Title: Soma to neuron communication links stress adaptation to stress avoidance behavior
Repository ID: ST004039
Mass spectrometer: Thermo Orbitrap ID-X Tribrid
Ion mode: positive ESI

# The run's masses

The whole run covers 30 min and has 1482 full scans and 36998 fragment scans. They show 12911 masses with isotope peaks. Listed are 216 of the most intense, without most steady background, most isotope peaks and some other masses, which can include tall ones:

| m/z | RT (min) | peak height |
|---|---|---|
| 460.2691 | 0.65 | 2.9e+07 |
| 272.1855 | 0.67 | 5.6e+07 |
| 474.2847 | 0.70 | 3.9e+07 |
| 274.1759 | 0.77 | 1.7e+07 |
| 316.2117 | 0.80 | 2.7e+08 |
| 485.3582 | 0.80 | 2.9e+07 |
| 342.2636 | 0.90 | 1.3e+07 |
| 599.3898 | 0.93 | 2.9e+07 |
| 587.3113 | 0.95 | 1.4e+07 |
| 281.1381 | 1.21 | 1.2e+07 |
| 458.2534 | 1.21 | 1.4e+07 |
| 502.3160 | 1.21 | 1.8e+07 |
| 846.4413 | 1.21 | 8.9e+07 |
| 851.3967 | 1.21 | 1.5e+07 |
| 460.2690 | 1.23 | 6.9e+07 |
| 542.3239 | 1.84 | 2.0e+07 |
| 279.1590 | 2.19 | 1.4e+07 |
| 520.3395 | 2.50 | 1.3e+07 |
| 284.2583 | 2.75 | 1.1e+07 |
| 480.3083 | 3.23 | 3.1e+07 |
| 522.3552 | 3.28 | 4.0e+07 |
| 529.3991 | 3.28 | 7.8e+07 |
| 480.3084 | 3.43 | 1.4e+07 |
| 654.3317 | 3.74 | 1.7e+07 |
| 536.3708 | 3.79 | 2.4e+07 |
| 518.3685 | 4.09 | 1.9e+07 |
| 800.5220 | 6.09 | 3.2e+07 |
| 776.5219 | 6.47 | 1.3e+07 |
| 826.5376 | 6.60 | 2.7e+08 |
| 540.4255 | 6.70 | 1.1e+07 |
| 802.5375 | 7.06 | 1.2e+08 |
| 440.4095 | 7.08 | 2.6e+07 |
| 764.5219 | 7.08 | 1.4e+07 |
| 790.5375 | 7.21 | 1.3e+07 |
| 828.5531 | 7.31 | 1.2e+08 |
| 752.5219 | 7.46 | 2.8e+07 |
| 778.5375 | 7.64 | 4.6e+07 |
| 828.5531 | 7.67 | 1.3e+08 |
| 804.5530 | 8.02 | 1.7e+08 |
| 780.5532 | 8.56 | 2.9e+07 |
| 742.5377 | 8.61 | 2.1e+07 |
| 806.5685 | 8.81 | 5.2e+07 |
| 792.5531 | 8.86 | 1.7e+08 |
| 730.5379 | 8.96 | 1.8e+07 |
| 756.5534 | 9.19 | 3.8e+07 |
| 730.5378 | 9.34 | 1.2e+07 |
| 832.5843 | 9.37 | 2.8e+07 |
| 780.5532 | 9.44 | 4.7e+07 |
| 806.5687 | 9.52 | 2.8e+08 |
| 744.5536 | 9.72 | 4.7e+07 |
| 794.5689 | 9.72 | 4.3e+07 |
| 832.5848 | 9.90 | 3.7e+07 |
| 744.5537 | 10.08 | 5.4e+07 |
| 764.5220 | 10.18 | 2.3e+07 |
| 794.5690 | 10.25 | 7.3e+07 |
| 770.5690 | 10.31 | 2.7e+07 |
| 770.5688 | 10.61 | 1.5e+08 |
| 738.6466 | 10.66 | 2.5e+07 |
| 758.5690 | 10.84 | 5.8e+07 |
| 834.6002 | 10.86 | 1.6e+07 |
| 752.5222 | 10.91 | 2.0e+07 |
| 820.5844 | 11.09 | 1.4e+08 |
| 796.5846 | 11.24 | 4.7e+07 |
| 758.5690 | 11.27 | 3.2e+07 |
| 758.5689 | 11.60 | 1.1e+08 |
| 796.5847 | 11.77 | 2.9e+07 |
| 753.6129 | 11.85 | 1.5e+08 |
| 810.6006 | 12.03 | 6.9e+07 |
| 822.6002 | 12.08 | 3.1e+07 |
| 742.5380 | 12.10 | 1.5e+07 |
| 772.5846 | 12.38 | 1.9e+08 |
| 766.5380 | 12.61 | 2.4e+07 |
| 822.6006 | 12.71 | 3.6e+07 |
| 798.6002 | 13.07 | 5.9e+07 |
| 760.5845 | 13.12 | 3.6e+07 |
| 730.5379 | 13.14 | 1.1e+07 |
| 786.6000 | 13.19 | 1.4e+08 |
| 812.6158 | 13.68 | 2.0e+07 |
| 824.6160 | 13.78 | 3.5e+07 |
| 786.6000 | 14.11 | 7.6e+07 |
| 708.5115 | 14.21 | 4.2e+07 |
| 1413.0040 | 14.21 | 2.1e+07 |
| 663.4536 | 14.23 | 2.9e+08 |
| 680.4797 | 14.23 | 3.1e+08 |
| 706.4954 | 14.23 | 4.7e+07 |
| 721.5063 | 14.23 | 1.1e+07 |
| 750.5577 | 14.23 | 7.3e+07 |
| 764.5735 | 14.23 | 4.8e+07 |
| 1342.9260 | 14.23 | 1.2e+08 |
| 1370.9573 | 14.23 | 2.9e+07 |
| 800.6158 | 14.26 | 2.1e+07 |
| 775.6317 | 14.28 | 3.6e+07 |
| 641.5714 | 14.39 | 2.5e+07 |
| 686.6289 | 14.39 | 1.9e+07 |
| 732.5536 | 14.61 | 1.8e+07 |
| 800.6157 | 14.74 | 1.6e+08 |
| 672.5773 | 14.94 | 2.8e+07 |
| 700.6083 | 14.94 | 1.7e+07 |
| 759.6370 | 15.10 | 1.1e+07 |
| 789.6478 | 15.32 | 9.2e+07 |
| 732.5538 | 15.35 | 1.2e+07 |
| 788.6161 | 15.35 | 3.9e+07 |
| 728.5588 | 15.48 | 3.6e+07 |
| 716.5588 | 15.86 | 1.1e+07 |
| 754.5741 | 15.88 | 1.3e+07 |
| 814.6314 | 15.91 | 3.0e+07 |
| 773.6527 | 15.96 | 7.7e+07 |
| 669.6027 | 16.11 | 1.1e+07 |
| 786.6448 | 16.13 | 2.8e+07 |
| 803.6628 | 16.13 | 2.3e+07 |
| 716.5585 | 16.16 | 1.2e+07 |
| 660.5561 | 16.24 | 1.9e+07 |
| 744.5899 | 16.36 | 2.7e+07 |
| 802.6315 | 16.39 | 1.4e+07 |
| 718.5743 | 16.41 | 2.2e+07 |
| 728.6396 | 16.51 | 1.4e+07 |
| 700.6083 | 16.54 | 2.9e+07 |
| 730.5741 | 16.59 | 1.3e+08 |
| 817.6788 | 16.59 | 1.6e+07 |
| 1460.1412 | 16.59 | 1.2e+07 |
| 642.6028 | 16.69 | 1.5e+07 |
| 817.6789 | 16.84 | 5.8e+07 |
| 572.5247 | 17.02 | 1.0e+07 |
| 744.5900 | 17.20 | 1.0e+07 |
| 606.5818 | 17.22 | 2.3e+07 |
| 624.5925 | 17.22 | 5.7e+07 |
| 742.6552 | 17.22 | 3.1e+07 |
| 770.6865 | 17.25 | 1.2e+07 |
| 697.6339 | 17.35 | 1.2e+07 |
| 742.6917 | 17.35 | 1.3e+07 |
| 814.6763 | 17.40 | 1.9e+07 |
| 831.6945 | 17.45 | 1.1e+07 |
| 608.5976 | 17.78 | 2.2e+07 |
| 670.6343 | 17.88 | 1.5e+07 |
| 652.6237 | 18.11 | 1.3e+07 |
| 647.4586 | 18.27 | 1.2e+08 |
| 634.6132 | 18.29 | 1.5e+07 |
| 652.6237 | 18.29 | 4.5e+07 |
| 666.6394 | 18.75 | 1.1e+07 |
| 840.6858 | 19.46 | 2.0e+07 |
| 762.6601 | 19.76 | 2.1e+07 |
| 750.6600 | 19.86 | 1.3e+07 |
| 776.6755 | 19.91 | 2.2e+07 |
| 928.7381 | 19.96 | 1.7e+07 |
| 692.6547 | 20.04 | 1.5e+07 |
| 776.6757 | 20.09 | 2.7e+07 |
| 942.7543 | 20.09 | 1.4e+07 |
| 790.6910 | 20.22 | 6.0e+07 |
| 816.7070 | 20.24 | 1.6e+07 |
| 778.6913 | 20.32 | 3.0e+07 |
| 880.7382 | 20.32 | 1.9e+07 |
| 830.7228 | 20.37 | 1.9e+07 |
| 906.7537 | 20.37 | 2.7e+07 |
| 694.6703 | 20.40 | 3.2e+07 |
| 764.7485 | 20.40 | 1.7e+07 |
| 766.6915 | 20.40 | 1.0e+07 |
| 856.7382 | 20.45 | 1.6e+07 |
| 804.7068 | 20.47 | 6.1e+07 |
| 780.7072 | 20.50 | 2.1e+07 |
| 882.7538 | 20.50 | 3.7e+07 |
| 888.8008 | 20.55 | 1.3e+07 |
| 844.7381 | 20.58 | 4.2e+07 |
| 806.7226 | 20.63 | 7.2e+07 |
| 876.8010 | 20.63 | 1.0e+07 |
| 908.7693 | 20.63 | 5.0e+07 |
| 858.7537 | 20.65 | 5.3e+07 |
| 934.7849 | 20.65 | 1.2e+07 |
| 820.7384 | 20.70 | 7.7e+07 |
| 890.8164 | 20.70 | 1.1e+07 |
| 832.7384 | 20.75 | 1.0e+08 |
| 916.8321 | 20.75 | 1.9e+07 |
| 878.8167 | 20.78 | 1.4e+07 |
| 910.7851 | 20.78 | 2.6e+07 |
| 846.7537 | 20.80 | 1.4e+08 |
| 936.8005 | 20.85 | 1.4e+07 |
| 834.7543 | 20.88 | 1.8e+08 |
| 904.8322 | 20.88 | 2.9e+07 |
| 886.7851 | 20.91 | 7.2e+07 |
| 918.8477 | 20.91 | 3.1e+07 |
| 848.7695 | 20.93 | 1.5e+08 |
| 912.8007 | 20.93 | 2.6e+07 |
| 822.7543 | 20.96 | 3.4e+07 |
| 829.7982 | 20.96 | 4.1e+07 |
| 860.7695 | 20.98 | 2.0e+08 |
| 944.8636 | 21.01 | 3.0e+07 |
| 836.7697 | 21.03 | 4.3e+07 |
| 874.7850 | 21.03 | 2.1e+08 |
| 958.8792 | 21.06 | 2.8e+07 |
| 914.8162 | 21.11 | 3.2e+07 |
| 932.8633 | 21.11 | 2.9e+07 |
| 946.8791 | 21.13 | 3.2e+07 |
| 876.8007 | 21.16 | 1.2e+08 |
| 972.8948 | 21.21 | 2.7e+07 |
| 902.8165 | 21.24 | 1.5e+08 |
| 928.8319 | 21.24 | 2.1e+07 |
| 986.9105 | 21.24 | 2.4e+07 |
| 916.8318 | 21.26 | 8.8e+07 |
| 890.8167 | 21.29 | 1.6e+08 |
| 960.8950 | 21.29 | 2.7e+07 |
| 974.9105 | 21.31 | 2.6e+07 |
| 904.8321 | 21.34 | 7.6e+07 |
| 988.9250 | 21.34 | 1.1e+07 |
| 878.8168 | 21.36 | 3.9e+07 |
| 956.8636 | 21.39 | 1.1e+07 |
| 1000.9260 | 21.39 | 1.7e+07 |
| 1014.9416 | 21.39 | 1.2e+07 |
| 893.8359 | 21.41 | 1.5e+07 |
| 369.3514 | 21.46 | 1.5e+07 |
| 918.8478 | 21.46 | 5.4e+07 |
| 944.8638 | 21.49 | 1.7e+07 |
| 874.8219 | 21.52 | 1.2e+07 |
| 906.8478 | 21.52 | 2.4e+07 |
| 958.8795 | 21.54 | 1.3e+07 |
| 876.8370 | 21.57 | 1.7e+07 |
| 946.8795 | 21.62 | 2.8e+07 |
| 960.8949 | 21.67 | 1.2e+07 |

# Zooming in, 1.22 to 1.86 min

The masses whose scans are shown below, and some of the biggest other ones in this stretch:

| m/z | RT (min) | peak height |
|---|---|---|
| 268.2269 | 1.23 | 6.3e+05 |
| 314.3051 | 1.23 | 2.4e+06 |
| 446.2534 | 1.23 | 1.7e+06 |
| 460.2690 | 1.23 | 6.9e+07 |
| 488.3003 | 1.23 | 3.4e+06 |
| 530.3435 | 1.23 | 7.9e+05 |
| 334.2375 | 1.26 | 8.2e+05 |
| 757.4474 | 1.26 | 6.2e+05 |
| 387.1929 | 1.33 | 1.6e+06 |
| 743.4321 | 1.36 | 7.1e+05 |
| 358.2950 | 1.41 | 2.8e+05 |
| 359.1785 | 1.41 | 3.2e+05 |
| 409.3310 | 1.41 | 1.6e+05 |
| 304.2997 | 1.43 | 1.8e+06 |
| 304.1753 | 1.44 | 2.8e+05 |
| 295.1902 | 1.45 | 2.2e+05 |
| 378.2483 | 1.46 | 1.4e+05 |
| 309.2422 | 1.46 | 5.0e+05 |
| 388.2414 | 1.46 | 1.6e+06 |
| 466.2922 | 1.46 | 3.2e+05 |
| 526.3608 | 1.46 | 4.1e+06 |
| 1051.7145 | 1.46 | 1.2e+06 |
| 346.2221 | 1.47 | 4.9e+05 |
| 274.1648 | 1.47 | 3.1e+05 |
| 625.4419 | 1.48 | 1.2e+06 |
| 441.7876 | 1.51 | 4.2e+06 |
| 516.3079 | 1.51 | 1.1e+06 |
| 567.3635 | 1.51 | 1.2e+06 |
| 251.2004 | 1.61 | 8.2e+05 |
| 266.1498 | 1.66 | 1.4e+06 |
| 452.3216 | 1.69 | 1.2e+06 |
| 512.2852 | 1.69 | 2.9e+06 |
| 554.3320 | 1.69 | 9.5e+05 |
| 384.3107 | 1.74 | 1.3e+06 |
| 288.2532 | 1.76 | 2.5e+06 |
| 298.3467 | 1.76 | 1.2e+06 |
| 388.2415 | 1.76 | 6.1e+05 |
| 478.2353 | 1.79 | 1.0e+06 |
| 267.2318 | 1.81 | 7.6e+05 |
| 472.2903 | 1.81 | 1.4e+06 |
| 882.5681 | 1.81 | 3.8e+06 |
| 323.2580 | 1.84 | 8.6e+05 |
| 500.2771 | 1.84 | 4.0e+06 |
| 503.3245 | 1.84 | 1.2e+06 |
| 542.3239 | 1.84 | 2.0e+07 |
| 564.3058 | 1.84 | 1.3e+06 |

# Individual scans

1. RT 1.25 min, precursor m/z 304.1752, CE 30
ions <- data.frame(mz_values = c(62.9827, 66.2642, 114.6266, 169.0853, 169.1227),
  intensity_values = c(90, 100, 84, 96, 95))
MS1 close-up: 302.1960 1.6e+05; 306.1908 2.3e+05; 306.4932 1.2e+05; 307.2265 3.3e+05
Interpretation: Tentative composition C14H26NO6+. Some main peaks are unassigned, so the spectrum may be mixed.

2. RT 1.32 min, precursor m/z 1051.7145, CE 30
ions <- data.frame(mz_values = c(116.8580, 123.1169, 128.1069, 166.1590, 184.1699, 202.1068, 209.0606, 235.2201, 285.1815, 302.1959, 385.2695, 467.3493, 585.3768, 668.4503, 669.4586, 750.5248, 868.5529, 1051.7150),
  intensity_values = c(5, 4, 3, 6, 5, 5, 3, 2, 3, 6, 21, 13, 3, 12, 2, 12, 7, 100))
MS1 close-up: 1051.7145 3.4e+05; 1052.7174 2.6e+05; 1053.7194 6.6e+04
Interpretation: By mass alone: 166.1590 C11H20N+, 128.1069 C7H14NO+, 123.1169 C9H15+.

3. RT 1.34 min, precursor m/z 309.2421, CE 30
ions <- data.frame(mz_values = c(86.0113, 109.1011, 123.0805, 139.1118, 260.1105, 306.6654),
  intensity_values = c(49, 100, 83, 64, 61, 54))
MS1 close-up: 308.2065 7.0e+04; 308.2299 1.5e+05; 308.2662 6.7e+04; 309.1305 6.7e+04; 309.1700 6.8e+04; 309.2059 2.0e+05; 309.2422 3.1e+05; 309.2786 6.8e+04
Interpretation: The ion is C19H33O3+. A better scan would help confirm this. Estimated probability 0.96. The spectrum may be mixed.
Peak assignments: 109.1011 C8H13+ | 123.0805 C8H11O+ (C11H22O2 lost) | 139.1118 C9H15O+ (C10H18O2 lost)

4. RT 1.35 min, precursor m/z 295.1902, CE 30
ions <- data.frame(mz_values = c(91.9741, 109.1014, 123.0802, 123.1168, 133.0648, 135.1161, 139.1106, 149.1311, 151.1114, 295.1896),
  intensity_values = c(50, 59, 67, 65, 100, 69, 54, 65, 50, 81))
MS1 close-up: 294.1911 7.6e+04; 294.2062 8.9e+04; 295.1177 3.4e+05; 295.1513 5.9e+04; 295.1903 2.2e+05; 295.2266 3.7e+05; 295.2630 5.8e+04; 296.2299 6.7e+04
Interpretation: Tentative composition C17H27O4+. Estimated probability 0.71. The spectrum may be mixed.
Peak assignments: 109.1014 C8H13+ (C9H14O4 lost) | 123.0802 C8H11O+ (C9H16O3 lost) | 123.1168 C9H15+ (C8H12O4 lost) | 133.0648 C9H9O+ (C8H18O3 lost) | 135.1161 C10H15+ (C7H12O4 lost) | 139.1106 C9H15O+ (C8H12O3 lost) | 151.1114 C10H15O+ (C7H12O3 lost) | 295.1896 C17H27O4+ precursor

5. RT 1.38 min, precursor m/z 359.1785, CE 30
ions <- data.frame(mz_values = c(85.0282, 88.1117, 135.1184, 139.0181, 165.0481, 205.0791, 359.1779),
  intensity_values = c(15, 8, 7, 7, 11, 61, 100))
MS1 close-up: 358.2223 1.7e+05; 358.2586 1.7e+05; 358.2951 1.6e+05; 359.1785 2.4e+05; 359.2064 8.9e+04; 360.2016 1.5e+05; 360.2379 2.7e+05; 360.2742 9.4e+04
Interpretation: Precursor ion composition C20H27N2O2S+; no structure assigned.
Peak assignments: 85.0282 C4H5O2+ | 88.1117 C5H14N+ | 165.0481 C8H9N2S+ (C12H18O2 lost) | 205.0791 C11H13N2S+ (C9H14O2 lost) | 359.1779 C20H27N2O2S+ precursor

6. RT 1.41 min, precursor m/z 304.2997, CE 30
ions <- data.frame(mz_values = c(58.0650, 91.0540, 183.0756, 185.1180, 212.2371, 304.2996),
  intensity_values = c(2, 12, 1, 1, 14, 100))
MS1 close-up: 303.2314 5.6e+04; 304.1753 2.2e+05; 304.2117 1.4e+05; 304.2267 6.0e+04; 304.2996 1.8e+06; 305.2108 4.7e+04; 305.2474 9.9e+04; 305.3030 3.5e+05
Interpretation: The ion is C21H38N+. Estimated probability 1.00.
Peak assignments: 58.0650 C3H8N+ | 91.0540 C7H7+ | 212.2371 C14H30N+ (C7H8 lost) | 304.2996 C21H38N+ precursor

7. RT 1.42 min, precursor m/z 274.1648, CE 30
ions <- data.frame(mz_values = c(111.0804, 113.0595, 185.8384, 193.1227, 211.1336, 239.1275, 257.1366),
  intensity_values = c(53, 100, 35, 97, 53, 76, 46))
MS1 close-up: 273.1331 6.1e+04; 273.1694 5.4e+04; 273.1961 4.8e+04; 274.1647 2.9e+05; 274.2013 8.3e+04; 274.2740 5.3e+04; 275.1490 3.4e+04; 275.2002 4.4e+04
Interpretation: Ion C13H24NO5+, likely [M+NH4]+ of C13H20O5; structure open. Estimated probability 0.96.
Peak assignments: 111.0804 C7H11O+ (C6H13NO4 lost) | 113.0595 C6H9O2+ (C7H15NO3 lost) | 193.1227 C12H17O2+ | 239.1275 C13H19O4+ (H2O + NH3 lost)

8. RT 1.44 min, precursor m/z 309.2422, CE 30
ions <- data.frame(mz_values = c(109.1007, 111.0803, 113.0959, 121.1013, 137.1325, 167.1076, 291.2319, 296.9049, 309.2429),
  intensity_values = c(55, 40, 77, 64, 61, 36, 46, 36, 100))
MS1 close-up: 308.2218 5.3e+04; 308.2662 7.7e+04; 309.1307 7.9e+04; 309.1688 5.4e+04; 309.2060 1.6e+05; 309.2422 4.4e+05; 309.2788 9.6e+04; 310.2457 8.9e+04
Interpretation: The ion is C19H33O3+. Estimated probability 0.99.
Peak assignments: 109.1007 C8H13+ | 111.0803 C7H11O+ (C12H22O2 lost) | 113.0959 C7H13O+ (C12H20O2 lost) | 121.1013 C9H13+ (C10H20O3 lost) | 137.1325 C10H17+ (C9H16O3 lost) | 291.2319 C19H31O2+ (H2O lost) | 309.2429 C19H33O3+ precursor

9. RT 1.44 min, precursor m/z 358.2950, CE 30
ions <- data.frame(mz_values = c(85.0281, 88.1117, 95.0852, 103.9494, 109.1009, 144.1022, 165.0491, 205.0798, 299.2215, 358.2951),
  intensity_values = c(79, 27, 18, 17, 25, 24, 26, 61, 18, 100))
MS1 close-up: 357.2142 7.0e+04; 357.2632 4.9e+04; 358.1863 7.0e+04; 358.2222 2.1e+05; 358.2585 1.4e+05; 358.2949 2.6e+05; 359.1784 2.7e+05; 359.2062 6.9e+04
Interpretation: Tentative composition C20H40NO4+. Estimated probability 0.75. The spectrum may be mixed.
Peak assignments: 85.0281 C4H5O2+ | 88.1117 C5H14N+ | 95.0852 C7H11+ | 109.1009 C8H13+ | 144.1022 C7H14NO2+ | 299.2215 C17H31O4+ (C3H9N lost) | 358.2951 C20H40NO4+ precursor

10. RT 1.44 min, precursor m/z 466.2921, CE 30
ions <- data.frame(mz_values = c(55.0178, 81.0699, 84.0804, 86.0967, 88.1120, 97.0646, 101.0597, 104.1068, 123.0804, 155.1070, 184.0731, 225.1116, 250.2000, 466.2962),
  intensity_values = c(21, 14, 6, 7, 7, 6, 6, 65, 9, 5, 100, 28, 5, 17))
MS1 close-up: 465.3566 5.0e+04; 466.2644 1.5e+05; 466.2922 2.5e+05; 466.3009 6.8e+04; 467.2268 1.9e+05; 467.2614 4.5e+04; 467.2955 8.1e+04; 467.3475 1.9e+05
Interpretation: lysophosphatidylcholine; LPC 14:1; C22H44NO7P; [M+H]+. The chain is known only by its carbons and double bonds.
Peak assignments: 55.0178 C3H3O+ | 81.0699 C6H9+ | 84.0804 C5H10N+ | 86.0967 C5H12N+ | 88.1120 C5H14N+ | 97.0646 C6H9O+ | 101.0597 C5H9O2+ | 104.1068 C5H14NO+ | 123.0804 C8H11O+ | 155.1070 C9H15O2+ | 184.0731 C5H15NO4P+ | 225.1116 C12H17O4+ | 250.2000 C12H28NO4+ | 466.2962 C22H45NO7P+ precursor

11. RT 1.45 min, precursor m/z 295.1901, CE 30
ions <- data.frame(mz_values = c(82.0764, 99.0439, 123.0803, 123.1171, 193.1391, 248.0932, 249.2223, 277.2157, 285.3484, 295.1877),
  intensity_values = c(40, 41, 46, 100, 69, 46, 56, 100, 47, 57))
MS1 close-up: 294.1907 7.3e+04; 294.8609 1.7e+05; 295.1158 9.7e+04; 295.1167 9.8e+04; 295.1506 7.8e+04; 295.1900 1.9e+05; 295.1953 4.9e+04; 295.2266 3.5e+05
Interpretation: The ion is C17H27O4+. A better scan would help confirm this. The spectrum may be mixed.

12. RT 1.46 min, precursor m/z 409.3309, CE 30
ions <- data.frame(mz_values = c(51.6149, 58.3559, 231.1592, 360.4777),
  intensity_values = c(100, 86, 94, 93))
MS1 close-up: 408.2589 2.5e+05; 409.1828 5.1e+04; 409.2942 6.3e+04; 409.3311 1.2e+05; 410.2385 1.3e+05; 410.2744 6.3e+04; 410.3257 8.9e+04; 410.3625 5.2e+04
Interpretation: Tentative composition C25H45O4+. A better scan would help confirm this. Some main peaks are unassigned, so the spectrum may be mixed. The spectrum may be mixed.

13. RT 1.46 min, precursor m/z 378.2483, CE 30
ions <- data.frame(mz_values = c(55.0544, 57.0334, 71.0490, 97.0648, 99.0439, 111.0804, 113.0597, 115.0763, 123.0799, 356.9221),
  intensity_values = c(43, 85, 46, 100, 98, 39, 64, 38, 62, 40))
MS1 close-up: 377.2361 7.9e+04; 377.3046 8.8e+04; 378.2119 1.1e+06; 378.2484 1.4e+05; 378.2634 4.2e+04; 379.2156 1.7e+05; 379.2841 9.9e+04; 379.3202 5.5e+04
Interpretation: Ion C18H36NO7+, likely [M+NH4]+ of C18H32O7; structure open. Estimated probability 0.89. The spectrum may be mixed.
Peak assignments: 55.0544 C4H7+ | 57.0334 C3H5O+ | 71.0490 C4H7O+ | 97.0648 C6H9O+ | 99.0439 C5H7O2+ | 111.0804 C7H11O+ | 113.0597 C6H9O2+ | 123.0799 C8H11O+

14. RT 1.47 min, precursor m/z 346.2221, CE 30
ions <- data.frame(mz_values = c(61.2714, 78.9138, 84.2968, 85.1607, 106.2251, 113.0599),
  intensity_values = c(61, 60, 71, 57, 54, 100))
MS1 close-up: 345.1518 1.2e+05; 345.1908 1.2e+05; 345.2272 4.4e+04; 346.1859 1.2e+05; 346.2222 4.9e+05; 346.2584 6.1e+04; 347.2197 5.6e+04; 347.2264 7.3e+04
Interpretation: The ion is C17H32NO6+. A better scan would help confirm this. Some main peaks are unassigned, so the spectrum may be mixed.

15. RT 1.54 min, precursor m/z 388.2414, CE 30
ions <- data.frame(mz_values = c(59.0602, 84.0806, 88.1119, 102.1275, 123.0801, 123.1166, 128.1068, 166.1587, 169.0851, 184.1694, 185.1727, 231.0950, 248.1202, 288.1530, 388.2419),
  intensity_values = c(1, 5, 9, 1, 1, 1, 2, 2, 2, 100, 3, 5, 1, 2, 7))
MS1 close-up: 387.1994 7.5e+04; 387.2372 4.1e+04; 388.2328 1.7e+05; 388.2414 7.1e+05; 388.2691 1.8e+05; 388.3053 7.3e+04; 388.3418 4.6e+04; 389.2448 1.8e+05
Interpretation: Candidate ion formulas, none certain: C22H34N3OS+ 0.76. If right, neutral C22H33N3OS, [M+H]+. Assuming C22H34N3OS+: fragment formulas: 231.0950 C13H15N2S+, 184.1694 C11H22NO+, 88.1119 C5H14N+, 84.0806 C5H10N+.

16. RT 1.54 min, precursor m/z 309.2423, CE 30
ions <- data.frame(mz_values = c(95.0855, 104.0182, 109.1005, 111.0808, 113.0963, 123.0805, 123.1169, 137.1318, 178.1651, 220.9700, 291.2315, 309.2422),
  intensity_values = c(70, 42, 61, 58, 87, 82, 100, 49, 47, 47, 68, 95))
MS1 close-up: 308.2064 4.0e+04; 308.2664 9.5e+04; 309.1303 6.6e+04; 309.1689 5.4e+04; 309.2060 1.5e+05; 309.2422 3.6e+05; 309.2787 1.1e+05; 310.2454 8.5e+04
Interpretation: The ion is C19H33O3+. May be an in-source fragment. Estimated probability 0.95.
Peak assignments: 95.0855 C7H11+ | 109.1005 C8H13+ | 111.0808 C7H11O+ (C12H22O2 lost) | 113.0963 C7H13O+ (C12H20O2 lost) | 123.0805 C8H11O+ (C11H22O2 lost) | 123.1169 C9H15+ (C10H18O3 lost) | 137.1318 C10H17+ (C9H16O3 lost) | 291.2315 C19H31O2+ (H2O lost) | 309.2422 C19H33O3+ precursor

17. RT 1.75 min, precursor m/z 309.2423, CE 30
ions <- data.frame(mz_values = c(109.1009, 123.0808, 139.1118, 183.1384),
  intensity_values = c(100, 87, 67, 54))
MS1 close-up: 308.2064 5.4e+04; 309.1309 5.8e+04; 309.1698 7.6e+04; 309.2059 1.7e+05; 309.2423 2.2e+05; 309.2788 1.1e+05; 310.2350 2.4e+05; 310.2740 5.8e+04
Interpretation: The ion is C19H33O3+. Estimated probability 0.93.
Peak assignments: 109.1009 C8H13+ | 123.0808 C8H11O+ (C11H22O2 lost) | 139.1118 C9H15O+ (C10H18O2 lost) | 183.1384 C11H19O2+ (C8H14O lost)

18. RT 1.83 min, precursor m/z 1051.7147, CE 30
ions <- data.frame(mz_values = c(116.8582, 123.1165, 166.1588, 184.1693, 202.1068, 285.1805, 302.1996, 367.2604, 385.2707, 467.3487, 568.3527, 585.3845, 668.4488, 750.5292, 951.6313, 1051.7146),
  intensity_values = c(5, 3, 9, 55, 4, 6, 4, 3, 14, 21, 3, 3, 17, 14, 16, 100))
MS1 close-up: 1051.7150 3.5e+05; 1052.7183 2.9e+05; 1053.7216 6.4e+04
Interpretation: By mass alone: 166.1588 C11H20N+, 123.1165 C9H15+.

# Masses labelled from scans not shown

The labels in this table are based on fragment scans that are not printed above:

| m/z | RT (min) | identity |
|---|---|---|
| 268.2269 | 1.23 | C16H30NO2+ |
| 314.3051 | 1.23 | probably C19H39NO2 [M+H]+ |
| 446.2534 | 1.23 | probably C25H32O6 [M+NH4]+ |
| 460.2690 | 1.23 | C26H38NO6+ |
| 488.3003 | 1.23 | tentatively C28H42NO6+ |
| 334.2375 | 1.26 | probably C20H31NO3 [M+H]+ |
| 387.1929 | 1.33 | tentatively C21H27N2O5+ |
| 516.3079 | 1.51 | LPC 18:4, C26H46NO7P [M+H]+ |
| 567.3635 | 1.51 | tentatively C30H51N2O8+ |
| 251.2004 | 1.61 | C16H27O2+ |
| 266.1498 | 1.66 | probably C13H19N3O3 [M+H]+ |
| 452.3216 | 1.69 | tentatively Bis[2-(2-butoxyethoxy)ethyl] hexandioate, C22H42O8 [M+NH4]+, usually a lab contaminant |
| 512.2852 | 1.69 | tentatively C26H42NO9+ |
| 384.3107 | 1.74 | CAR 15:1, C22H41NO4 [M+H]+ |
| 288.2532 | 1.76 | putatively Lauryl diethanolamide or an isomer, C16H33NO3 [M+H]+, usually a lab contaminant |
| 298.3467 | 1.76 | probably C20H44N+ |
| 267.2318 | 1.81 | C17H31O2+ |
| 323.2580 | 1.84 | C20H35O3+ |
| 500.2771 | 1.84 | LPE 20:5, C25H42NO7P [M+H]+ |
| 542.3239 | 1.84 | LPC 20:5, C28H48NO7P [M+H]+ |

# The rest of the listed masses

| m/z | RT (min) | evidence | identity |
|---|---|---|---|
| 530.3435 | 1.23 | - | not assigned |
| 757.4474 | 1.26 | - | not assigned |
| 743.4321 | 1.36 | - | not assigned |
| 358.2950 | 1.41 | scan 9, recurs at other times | tentatively C20H40NO4+ (the spectrum may be mixed) (perhaps background, or a peak's tail) |
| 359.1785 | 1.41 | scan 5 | C20H27N2O2S+ |
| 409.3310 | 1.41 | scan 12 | tentatively C25H45O4+ (the spectrum may be mixed) |
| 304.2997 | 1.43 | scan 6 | C21H38N+ |
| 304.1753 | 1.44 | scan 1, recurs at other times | tentatively C14H26NO6+ (the spectrum may be mixed) (perhaps background, or a peak's tail) |
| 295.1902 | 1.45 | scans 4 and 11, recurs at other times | tentatively C17H27O4+ (the spectrum may be mixed) (perhaps background, or a peak's tail) |
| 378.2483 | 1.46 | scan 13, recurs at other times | probably C18H32O7 [M+NH4]+ (the spectrum may be mixed) (perhaps background, or a peak's tail) |
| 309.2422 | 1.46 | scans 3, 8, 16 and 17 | probably C19H33O3+ (the spectrum may be mixed) |
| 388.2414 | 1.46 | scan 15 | not assigned |
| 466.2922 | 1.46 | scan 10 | LPC 14:1, C22H44NO7P [M+H]+ |
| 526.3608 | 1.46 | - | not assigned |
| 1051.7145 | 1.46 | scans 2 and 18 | not assigned |
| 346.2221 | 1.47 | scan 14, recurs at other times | probably C17H32NO6+ (the spectrum may be mixed) (perhaps background, or a peak's tail) |
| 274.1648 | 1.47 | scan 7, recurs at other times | probably C13H20O5 [M+NH4]+ (perhaps background, or a peak's tail) |
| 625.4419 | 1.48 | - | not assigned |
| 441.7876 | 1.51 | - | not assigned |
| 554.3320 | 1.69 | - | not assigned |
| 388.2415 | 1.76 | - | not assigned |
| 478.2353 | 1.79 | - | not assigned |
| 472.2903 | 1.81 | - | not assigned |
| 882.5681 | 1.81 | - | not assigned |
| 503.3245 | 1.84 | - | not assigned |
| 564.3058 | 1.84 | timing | probably [M+Na]+ of the molecule that gives 542.3239 (LPC 20:5) |

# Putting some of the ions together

- At 1.84 min, 2 masses probably come from one molecule, LPC 20:5 (C28H48NO7P): 542.3239 [M+H]+ and 564.3058 [M+Na]+.